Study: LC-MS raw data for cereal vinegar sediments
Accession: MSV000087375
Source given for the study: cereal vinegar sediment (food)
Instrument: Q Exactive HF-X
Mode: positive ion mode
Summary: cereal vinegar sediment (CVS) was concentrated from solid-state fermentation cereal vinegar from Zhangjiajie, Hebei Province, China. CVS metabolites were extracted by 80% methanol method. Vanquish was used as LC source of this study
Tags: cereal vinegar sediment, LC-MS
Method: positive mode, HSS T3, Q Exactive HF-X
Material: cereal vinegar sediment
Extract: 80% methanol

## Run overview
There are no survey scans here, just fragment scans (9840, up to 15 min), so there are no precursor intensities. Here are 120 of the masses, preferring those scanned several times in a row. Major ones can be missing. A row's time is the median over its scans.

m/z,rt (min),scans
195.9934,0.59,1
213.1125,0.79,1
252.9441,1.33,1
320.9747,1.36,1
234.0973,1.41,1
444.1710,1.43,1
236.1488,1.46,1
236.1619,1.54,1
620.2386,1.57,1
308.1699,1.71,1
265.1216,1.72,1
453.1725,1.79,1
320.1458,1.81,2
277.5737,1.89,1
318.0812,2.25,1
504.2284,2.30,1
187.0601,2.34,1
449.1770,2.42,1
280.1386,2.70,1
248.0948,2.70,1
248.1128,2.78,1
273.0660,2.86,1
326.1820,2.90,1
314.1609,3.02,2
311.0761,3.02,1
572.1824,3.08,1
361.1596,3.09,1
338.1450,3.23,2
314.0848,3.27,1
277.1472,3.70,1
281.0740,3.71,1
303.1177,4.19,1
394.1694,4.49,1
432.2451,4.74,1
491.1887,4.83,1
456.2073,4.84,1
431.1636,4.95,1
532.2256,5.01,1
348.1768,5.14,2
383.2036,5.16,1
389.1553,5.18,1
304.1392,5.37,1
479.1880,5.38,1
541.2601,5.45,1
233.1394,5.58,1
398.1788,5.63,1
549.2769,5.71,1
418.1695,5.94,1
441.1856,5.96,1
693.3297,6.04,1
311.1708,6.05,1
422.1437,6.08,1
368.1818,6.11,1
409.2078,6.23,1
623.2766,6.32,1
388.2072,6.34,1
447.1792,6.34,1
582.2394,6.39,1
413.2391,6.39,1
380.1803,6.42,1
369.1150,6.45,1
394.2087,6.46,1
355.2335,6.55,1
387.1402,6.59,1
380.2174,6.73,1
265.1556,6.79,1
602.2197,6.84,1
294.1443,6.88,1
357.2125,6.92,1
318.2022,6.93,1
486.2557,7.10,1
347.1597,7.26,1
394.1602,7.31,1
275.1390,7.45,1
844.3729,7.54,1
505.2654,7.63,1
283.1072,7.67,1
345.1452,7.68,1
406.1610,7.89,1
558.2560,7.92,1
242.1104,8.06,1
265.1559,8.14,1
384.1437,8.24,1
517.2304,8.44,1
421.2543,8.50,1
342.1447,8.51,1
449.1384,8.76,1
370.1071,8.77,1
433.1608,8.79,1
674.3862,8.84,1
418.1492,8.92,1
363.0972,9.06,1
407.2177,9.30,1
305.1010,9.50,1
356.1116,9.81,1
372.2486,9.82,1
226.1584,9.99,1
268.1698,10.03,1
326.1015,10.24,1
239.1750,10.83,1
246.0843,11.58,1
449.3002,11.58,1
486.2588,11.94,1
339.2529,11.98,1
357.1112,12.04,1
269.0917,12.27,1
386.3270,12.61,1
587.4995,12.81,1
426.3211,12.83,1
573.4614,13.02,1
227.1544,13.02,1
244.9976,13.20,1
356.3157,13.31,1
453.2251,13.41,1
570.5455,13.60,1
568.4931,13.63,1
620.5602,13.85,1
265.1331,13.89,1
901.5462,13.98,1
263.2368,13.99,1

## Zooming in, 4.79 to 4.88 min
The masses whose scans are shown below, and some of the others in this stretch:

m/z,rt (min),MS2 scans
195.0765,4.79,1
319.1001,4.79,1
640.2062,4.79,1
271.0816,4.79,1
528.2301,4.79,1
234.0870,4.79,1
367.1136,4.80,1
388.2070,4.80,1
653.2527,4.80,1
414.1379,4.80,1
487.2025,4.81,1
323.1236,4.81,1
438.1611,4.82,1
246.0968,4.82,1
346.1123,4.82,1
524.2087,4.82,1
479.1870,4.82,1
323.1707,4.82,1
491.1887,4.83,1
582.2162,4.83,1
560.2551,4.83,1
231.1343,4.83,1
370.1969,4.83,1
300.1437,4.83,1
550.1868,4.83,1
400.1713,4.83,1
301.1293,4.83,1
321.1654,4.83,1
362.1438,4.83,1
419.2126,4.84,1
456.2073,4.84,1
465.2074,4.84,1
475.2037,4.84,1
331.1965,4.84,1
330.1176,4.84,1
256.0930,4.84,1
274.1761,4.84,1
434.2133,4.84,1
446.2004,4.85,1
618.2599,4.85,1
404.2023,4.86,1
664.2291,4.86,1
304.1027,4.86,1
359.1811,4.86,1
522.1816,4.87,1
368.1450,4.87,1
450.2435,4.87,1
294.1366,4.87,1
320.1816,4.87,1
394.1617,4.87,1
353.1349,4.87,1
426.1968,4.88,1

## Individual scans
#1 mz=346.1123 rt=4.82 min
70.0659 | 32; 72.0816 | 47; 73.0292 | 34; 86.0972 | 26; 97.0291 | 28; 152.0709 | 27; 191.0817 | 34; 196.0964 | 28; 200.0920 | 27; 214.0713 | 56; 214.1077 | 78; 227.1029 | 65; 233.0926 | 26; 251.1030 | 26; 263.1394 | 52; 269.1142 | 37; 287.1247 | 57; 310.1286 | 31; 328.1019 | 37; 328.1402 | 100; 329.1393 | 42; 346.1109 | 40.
Losses from the precursor: C5H8O4 to 214.0713. By mass alone: 152.0709 C8H10NO2+, 97.0291 C5H5O2+, 86.0972 C5H12N+, 73.0292 C3H5O2+, 72.0816 C4H10N+, 70.0659 C4H8N+. Possible markers: 86.0972 (leucine or isoleucine immonium), 70.0659 (proline immonium).

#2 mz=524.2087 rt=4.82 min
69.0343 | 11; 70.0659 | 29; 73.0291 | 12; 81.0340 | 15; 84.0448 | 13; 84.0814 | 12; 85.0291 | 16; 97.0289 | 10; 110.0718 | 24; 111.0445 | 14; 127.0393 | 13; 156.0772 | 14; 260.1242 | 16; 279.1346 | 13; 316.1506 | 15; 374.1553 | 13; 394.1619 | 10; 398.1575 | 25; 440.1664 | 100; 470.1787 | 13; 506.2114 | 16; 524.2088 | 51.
Losses from the precursor: 3 H2O to 470.1787. By mass alone: 156.0772 C6H10N3O2+, 127.0393 C6H7O3+, 111.0445 C6H7O2+, 110.0718 C5H8N3+, 97.0289 C5H5O2+, 85.0291 C4H5O2+, 84.0814 C5H10N+, 84.0448 C4H6NO+, 81.0340 C5H5O+, 73.0291 C3H5O2+, 70.0659 C4H8N+, 69.0343 C4H5O+. Possible markers: 110.0718 (histidine immonium), 70.0659 (proline immonium).

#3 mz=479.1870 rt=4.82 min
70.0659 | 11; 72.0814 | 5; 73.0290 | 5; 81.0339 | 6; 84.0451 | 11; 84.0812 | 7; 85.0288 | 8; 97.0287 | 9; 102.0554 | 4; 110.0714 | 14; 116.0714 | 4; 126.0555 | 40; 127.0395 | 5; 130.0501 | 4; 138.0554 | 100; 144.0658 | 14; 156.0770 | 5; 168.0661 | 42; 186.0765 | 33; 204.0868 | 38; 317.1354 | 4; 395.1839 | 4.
Composition C19H31N2O12+; not identified further. Confidence 1.00. Likely class: Organooxygen compounds.
Peak assignments: 70.0659 C4H8N+; 72.0814 C4H10N+; 73.0290 C3H5O2+; 81.0339 C5H5O+; 84.0451 C4H6NO+; 84.0812 C5H10N+; 85.0288 C4H5O2+; 97.0287 C5H5O2+; 102.0554 C4H8NO2+; 126.0555 C6H8NO2+; 127.0395 C6H7O3+; 138.0554 C7H8NO2+; 144.0658 C6H10NO3+; 168.0661 C8H10NO3+; 186.0765 C8H12NO4+; 204.0868 C8H14NO5+

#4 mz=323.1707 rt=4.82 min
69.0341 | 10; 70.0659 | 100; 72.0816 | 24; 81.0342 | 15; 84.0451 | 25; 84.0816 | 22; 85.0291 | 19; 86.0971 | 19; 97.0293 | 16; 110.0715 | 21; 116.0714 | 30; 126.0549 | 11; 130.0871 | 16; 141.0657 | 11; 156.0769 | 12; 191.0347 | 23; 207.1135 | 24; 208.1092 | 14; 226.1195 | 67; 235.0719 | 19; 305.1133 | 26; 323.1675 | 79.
By mass alone: 130.0871 C6H12NO2+, 116.0714 C5H10NO2+, 110.0715 C5H8N3+, 97.0293 C5H5O2+, 86.0971 C5H12N+, 85.0291 C4H5O2+, 84.0816 C5H10N+, 84.0451 C4H6NO+, 81.0342 C5H5O+, 72.0816 C4H10N+, 70.0659 C4H8N+, 69.0341 C4H5O+. Possible markers: 110.0715 (histidine immonium), 86.0971 (leucine or isoleucine immonium), 84.0816 (lysine or pipecolate immonium). Ranked ion formulas (unconfirmed): C15H23N4O4+ 0.14.

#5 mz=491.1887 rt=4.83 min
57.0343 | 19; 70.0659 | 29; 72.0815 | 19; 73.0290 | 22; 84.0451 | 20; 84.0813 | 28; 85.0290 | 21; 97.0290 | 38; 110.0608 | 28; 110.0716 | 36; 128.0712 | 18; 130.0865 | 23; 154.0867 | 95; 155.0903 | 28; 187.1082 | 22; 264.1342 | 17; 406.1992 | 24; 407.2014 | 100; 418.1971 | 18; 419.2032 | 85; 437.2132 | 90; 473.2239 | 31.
By mass alone: 154.0867 C8H12NO2+, 130.0865 C6H12NO2+, 128.0712 C6H10NO2+, 110.0716 C5H8N3+, 110.0608 C6H8NO+, 97.0290 C5H5O2+, 85.0290 C4H5O2+, 84.0813 C5H10N+, 84.0451 C4H6NO+, 73.0290 C3H5O2+, 72.0815 C4H10N+, 70.0659 C4H8N+. Possible markers: 110.0716 (histidine immonium), 84.0813 (lysine or pipecolate immonium), 84.0451 (glutamate or glutamine fragment).

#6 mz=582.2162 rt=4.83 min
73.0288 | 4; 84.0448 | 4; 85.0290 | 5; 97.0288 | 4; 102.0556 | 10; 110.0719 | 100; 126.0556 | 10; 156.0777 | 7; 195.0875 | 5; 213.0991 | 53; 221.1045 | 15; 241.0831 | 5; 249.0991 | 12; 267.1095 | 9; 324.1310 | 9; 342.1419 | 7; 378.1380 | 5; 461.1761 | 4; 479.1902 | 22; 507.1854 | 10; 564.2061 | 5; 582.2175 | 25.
Ion formula probably C23H32N7O11+. Confidence 0.56.
Peak assignments: 73.0288 C3H5O2+; 85.0290 C4H5O2+; 102.0556 C4H8NO2+; 110.0719 C5H8N3+; 126.0556 C6H8NO2+; 156.0777 C6H10N3O2+; 195.0875 C7H15O6+; 213.0991 C8H13N4O3+; 221.1045 C10H13N4O2+; 241.0831 C10H13N2O5+; 249.0991 C11H13N4O3+; 378.1380 C11H20N7O8+; 479.1902 C20H27N6O8+; 507.1854 C21H27N6O9+ loss of C2H5NO2; 564.2061 C23H30N7O10+ loss of H2O; 582.2175 C23H32N7O11+ precursor

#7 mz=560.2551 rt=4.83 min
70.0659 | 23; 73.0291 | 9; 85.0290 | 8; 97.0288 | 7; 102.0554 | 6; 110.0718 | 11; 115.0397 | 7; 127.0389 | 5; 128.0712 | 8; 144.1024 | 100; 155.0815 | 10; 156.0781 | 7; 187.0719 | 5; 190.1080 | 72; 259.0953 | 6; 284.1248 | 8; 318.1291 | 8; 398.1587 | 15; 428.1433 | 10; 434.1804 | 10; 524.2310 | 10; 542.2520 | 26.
By mass alone: 144.1024 C7H14NO2+, 128.0712 C6H10NO2+, 115.0397 C5H7O3+, 110.0718 C5H8N3+, 102.0554 C4H8NO2+, 97.0288 C5H5O2+, 85.0290 C4H5O2+, 73.0291 C3H5O2+, 70.0659 C4H8N+. Possible markers: 70.0659 (proline immonium).

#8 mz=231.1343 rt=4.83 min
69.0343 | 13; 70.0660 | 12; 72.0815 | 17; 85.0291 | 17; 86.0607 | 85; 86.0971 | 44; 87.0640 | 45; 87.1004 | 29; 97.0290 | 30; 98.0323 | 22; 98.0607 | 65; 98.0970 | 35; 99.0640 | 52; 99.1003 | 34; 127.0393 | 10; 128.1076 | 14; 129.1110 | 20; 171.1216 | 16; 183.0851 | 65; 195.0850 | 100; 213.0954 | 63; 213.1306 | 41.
By mass alone: 128.1076 C7H14NO+, 127.0393 C6H7O3+, 98.0970 C6H12N+, 98.0607 C5H8NO+, 97.0290 C5H5O2+, 86.0971 C5H12N+, 86.0607 C4H8NO+, 85.0291 C4H5O2+, 72.0815 C4H10N+, 70.0660 C4H8N+, 69.0343 C4H5O+. Possible markers: 86.0971 (leucine or isoleucine immonium).

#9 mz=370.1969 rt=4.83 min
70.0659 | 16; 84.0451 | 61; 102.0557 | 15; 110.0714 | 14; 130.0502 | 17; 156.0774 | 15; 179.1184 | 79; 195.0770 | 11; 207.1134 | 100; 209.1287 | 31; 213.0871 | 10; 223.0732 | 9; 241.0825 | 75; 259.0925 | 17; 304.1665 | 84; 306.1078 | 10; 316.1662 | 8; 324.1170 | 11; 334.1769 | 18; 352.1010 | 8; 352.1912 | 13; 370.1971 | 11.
Losses from the precursor: 2 H2O to 334.1769. Ranked ion formulas (unconfirmed): C17H28N3O6+ 0.59. If right, neutral C17H27N3O6, [M+H]+. Under C17H28N3O6+: peaks explained: 334.1769 C17H24N3O4+, 316.1662 C17H22N3O3+, 304.1665 C16H22N3O3+, 241.0825 C10H13N2O5+, 223.0732 C10H11N2O4+, 213.0871 C9H13N2O4+, 209.1287 C11H17N2O2+, 207.1134 C11H15N2O2+, 195.0770 C9H11N2O3+, 179.1184 C10H15N2O+, 156.0774 C6H10N3O2+, 130.0502 C5H8NO3+, 110.0714 C5H8N3+, 102.0557 C4H8NO2+, 84.0451 C4H6NO+, 70.0659 C4H8N+.

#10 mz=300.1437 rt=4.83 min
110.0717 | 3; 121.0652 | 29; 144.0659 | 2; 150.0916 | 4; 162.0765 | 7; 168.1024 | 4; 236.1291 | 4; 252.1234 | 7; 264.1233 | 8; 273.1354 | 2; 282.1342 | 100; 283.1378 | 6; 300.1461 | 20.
Ion C14H22NO6+, likely [M+H]+ of C14H21NO6; structure open. Confidence 0.97.
Structure candidates for C14H21NO6 [M+H]+, most likely first: 0.06 Oc1ccc(CCNCC2(O)OCC(O)C(O)C2O)cc1 (in silico); 0.05 OCC1OC(O)(CNCCc2ccc(O)cc2)C(O)C1O (in silico); 0.89 something else
Peak assignments: 121.0652 C8H9O+; 162.0765 C6H12NO4+; 168.1024 C9H14NO2+; 236.1291 C13H18NO3+ loss of CH2O2 + H2O; 252.1234 C13H18NO4+ loss of CH4O2; 264.1233 C14H18NO4+ loss of 2 H2O; 282.1342 C14H20NO5+ loss of H2O; 300.1461 C14H22NO6+ precursor

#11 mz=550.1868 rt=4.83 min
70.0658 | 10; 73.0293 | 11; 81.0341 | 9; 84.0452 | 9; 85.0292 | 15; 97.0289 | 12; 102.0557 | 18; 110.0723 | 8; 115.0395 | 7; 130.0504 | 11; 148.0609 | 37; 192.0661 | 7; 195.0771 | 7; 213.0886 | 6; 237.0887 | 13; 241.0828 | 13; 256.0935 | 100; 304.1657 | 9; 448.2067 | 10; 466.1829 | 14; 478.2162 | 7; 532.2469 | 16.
By mass alone: 130.0504 C5H8NO3+, 115.0395 C5H7O3+, 102.0557 C4H8NO2+, 97.0289 C5H5O2+, 85.0292 C4H5O2+, 84.0452 C4H6NO+, 81.0341 C5H5O+, 73.0293 C3H5O2+, 70.0658 C4H8N+.

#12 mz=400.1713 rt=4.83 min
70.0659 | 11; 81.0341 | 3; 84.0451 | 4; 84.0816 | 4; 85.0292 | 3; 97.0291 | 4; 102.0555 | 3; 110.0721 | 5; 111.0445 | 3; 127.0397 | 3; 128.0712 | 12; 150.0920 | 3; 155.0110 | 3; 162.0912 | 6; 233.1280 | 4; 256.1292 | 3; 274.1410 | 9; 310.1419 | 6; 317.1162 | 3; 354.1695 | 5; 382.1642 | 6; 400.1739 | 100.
Ion formula probably C17H26N3O8+. Confidence 0.85.
Peak assignments: 70.0659 C4H8N+; 81.0341 C5H5O+; 84.0451 C4H6NO+; 84.0816 C5H10N+; 85.0292 C4H5O2+; 97.0291 C5H5O2+; 102.0555 C4H8NO2+; 110.0721 C5H8N3+; 111.0445 C6H7O2+; 127.0397 C6H7O3+; 128.0712 C6H10NO2+; 150.0920 C9H12NO+; 162.0912 C10H12NO+; 274.1410 C11H20N3O5+; 310.1419 C14H20N3O5+ loss of C3H6O3; 400.1739 C17H26N3O8+ precursor

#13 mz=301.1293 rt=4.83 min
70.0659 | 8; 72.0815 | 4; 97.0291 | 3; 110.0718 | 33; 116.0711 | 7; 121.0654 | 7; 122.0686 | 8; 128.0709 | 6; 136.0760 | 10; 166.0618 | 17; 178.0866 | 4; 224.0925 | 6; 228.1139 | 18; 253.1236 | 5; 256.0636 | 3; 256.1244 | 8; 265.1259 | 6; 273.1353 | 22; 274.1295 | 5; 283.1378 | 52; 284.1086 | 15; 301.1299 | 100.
Ion formula probably C15H17N4O3+. Confidence 0.56.
Peak assignments: 70.0659 C4H8N+; 72.0815 C4H10N+; 97.0291 C5H5O2+; 110.0718 C5H8N3+; 116.0711 C5H10NO2+; 121.0654 C8H9O+; 128.0709 C6H10NO2+; 136.0760 C8H10NO+; 166.0618 C7H8N3O2+; 178.0866 C10H12NO2+; 228.1139 C13H14N3O+ loss of C2H3NO2; 273.1353 C14H17N4O2+ loss of CO; 301.1299 C15H17N4O3+ precursor

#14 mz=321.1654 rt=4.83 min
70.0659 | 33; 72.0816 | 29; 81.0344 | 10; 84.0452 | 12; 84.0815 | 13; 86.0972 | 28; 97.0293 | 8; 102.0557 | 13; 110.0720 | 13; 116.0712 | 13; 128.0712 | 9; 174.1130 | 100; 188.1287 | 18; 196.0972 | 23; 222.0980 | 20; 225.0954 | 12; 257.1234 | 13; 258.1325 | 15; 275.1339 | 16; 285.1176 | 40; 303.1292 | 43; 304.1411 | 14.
Losses from the precursor: NH3 to 304.1411. By mass alone: 174.1130 C8H16NO3+, 128.0712 C6H10NO2+, 116.0712 C5H10NO2+, 110.0720 C5H8N3+, 102.0557 C4H8NO2+, 97.0293 C5H5O2+, 86.0972 C5H12N+, 84.0815 C5H10N+, 84.0452 C4H6NO+, 72.0816 C4H10N+, 70.0659 C4H8N+. Possible markers: 86.0972 (leucine or isoleucine immonium), 70.0659 (proline immonium).

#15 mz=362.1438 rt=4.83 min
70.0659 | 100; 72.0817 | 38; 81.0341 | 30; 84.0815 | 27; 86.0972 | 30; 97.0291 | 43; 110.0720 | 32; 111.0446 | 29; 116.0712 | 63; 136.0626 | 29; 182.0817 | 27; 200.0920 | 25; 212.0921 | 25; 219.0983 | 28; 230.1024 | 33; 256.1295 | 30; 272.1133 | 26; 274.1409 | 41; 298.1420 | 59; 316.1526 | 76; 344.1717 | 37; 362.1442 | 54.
Ion formula probably C15H24NO9+. Confidence 0.56.
Peak assignments: 70.0659 C4H8N+; 72.0817 C4H10N+; 81.0341 C5H5O+; 84.0815 C5H10N+; 86.0972 C5H12N+; 97.0291 C5H5O2+; 111.0446 C6H7O2+; 116.0712 C5H10NO2+; 182.0817 C9H12NO3+; 200.0920 C9H14NO4+; 212.0921 C10H14NO4+; 230.1024 C10H16NO5+; 272.1133 C12H18NO6+ loss of C3H6O3; 362.1442 C15H24NO9+ precursor

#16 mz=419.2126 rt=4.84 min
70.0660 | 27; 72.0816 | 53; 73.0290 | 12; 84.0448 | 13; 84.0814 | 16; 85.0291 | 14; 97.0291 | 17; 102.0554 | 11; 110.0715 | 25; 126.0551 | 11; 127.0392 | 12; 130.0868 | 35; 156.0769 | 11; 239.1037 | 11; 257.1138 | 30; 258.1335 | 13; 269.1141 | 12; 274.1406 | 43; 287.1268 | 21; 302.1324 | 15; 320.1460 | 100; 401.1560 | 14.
By mass alone: 130.0868 C6H12NO2+, 127.0392 C6H7O3+, 126.0551 C6H8NO2+, 110.0715 C5H8N3+, 102.0554 C4H8NO2+, 97.0291 C5H5O2+, 85.0291 C4H5O2+, 84.0814 C5H10N+, 84.0448 C4H6NO+, 73.0290 C3H5O2+, 72.0816 C4H10N+, 70.0660 C4H8N+. Possible markers: 110.0715 (histidine immonium), 84.0814 (lysine or pipecolate immonium), 70.0660 (proline immonium).

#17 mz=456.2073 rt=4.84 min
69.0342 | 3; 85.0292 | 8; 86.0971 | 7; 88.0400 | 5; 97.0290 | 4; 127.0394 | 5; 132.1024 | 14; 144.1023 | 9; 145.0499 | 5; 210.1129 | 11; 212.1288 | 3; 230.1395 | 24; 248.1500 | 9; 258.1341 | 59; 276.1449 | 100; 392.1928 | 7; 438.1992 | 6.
Composition C18H34NO12+; not identified further. Confidence 1.00.
Peak assignments: 85.0292 C4H5O2+; 86.0971 C5H12N+; 88.0400 C3H6NO2+; 127.0394 C6H7O3+; 132.1024 C6H14NO2+; 144.1023 C7H14NO2+; 145.0499 C6H9O4+; 210.1129 C11H16NO3+; 230.1395 C11H20NO4+; 248.1500 C11H22NO5+; 258.1341 C12H20NO5+; 276.1449 C12H22NO6+; 392.1928 C17H30NO9+ loss of CH2O2 + H2O; 438.1992 C18H32NO11+ loss of H2O

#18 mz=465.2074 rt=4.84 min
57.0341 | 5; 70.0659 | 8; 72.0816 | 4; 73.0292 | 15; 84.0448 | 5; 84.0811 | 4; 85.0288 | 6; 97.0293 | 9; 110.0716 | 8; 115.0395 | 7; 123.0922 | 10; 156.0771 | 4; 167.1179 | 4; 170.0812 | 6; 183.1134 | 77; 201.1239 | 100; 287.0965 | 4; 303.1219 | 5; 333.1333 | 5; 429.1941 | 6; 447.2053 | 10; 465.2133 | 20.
By mass alone: 123.0922 C7H11N2+, 115.0395 C5H7O3+, 110.0716 C5H8N3+, 97.0293 C5H5O2+, 85.0288 C4H5O2+, 84.0448 C4H6NO+, 73.0292 C3H5O2+, 70.0659 C4H8N+.

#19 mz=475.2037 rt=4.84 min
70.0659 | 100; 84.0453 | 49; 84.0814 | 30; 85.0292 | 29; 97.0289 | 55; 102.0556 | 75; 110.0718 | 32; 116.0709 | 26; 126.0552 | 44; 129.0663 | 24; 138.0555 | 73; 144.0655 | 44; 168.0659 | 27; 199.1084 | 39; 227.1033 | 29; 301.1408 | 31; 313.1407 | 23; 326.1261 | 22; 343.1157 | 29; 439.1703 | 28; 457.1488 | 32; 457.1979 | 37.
By mass alone: 168.0659 C8H10NO3+, 138.0555 C7H8NO2+, 129.0663 C5H9N2O2+, 126.0552 C6H8NO2+, 116.0709 C5H10NO2+, 110.0718 C5H8N3+, 102.0556 C4H8NO2+, 97.0289 C5H5O2+, 85.0292 C4H5O2+, 84.0814 C5H10N+, 70.0659 C4H8N+. Possible markers: 110.0718 (histidine immonium), 84.0814 (lysine or pipecolate immonium), 70.0659 (proline immonium).

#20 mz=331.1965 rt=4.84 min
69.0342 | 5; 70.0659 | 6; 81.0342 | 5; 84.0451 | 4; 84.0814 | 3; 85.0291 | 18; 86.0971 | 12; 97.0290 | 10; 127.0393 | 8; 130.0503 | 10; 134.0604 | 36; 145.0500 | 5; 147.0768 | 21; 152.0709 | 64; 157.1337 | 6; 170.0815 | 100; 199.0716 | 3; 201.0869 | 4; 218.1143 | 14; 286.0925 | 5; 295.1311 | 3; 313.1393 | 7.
By mass alone: 170.0815 C8H12NO3+, 152.0709 C8H10NO2+, 147.0768 C5H11N2O3+, 130.0503 C5H8NO3+, 127.0393 C6H7O3+, 97.0290 C5H5O2+, 86.0971 C5H12N+, 85.0291 C4H5O2+, 70.0659 C4H8N+.

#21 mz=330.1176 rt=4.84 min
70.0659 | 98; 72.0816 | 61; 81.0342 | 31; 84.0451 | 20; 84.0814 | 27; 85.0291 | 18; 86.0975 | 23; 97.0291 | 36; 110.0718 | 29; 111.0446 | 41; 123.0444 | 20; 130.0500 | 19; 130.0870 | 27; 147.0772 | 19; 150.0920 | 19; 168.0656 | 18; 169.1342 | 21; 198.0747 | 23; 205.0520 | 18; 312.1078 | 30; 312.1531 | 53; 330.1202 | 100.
Ion formula probably C14H20NO8+. Another ion of the same compound would help confirm this. Confidence 0.52.
Peak assignments: 70.0659 C4H8N+; 72.0816 C4H10N+; 81.0342 C5H5O+; 84.0451 C4H6NO+; 84.0814 C5H10N+; 85.0291 C4H5O2+; 86.0975 C5H12N+; 97.0291 C5H5O2+; 111.0446 C6H7O2+; 123.0444 C7H7O2+; 130.0500 C5H8NO3+; 130.0870 C6H12NO2+; 150.0920 C9H12NO+; 168.0656 C8H10NO3+; 330.1202 C14H20NO8+ precursor

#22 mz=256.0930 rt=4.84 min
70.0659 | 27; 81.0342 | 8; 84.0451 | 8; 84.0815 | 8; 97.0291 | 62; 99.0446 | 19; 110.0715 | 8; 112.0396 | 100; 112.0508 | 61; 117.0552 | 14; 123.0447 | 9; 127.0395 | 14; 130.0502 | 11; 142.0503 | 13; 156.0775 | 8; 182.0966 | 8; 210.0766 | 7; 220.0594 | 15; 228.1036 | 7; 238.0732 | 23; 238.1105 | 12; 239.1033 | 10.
By mass alone: 156.0775 C6H10N3O2+, 142.0503 C6H8NO3+, 130.0502 C5H8NO3+, 127.0395 C6H7O3+, 123.0447 C7H7O2+, 117.0552 C5H9O3+, 112.0508 C4H6N3O+, 112.0396 C5H6NO2+, 110.0715 C5H8N3+, 99.0446 C5H7O2+, 97.0291 C5H5O2+, 84.0815 C5H10N+, 84.0451 C4H6NO+, 81.0342 C5H5O+, 70.0659 C4H8N+. Possible markers: 70.0659 (proline immonium). Ranked ion formulas (unconfirmed): C10H14N3O5+ 0.41.

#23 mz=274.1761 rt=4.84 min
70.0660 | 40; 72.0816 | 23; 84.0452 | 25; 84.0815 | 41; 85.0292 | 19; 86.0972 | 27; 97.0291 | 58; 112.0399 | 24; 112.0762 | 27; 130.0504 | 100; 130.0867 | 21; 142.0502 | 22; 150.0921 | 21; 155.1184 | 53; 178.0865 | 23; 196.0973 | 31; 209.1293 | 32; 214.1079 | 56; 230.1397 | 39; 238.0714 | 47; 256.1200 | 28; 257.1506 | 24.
Ion C12H24N3O4+, likely [M+H]+ of C12H23N3O4; structure open. A better scan would help confirm this. Confidence 0.80.
Structure candidates for C12H23N3O4 [M+H]+, most likely first: 0.42 Val-Val-Gly, CC(C)C(N)C(=O)NC(C(=O)NCC(=O)O)C(C)C; 0.58 something else
Peak assignments: 70.0660 C4H8N+; 72.0816 C4H10N+; 84.0452 C4H6NO+; 84.0815 C5H10N+; 85.0292 C4H5O2+; 86.0972 C5H12N+; 97.0291 C5H5O2+; 112.0399 C5H6NO2+; 112.0762 C6H10NO+; 130.0504 C5H8NO3+; 130.0867 C6H12NO2+; 142.0502 C6H8NO3+; 150.0921 C9H12NO+; 155.1184 C8H15N2O+; 178.0865 C10H12NO2+; 196.0973 C10H14NO3+; 209.1293 C11H17N2O2+; 214.1079 C10H16NO4+ loss of C2H8N2; 230.1397 C11H20NO4+ loss of CH4N2; 257.1506 C12H21N2O4+ loss of NH3

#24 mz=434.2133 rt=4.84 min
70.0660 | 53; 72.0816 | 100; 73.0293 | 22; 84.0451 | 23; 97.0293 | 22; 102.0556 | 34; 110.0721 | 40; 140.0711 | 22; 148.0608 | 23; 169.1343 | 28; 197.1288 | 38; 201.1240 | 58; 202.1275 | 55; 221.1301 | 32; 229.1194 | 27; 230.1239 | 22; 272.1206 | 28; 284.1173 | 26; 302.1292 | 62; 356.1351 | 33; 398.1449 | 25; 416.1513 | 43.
By mass alone: 169.1343 C9H17N2O+, 140.0711 C7H10NO2+, 110.0721 C5H8N3+, 102.0556 C4H8NO2+, 97.0293 C5H5O2+, 84.0451 C4H6NO+, 73.0293 C3H5O2+, 72.0816 C4H10N+, 70.0660 C4H8N+. Possible markers: 110.0721 (histidine immonium), 84.0451 (glutamate or glutamine fragment), 70.0660 (proline immonium).

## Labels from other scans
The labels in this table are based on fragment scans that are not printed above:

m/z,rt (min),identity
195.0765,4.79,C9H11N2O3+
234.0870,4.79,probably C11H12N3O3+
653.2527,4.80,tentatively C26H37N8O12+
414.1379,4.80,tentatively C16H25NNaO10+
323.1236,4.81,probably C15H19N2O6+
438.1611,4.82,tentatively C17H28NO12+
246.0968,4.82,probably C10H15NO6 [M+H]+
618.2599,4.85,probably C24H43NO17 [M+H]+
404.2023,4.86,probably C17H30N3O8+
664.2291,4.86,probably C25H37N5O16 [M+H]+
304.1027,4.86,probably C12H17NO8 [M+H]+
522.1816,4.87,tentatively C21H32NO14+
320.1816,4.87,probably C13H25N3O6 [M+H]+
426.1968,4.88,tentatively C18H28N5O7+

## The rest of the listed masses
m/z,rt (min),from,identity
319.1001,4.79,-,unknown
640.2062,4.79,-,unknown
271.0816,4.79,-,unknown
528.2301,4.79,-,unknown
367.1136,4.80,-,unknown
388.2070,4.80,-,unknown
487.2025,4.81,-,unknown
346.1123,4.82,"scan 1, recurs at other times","unknown (perhaps background, or a peak's tail)"
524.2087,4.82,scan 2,unknown
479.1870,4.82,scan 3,C19H31N2O12+
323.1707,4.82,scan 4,unknown
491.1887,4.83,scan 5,unknown
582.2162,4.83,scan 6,tentatively C23H32N7O11+
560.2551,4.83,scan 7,unknown
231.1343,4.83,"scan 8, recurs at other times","unknown (perhaps background, or a peak's tail)"
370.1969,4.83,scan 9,unknown
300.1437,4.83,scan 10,probably C14H21NO6 [M+H]+
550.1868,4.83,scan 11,unknown
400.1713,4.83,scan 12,tentatively C17H26N3O8+
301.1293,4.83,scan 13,tentatively C15H17N4O3+
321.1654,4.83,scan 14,unknown
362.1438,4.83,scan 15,tentatively C15H24NO9+
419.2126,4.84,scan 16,unknown
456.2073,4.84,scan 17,C18H34NO12+
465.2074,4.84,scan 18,unknown
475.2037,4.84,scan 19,unknown
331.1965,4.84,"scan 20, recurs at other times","unknown (perhaps background, or a peak's tail)"
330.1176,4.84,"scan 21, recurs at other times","tentatively C14H20NO8+ (perhaps background, or a peak's tail)"
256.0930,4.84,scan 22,unknown
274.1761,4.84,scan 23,probably C12H23N3O4 [M+H]+
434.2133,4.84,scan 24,unknown
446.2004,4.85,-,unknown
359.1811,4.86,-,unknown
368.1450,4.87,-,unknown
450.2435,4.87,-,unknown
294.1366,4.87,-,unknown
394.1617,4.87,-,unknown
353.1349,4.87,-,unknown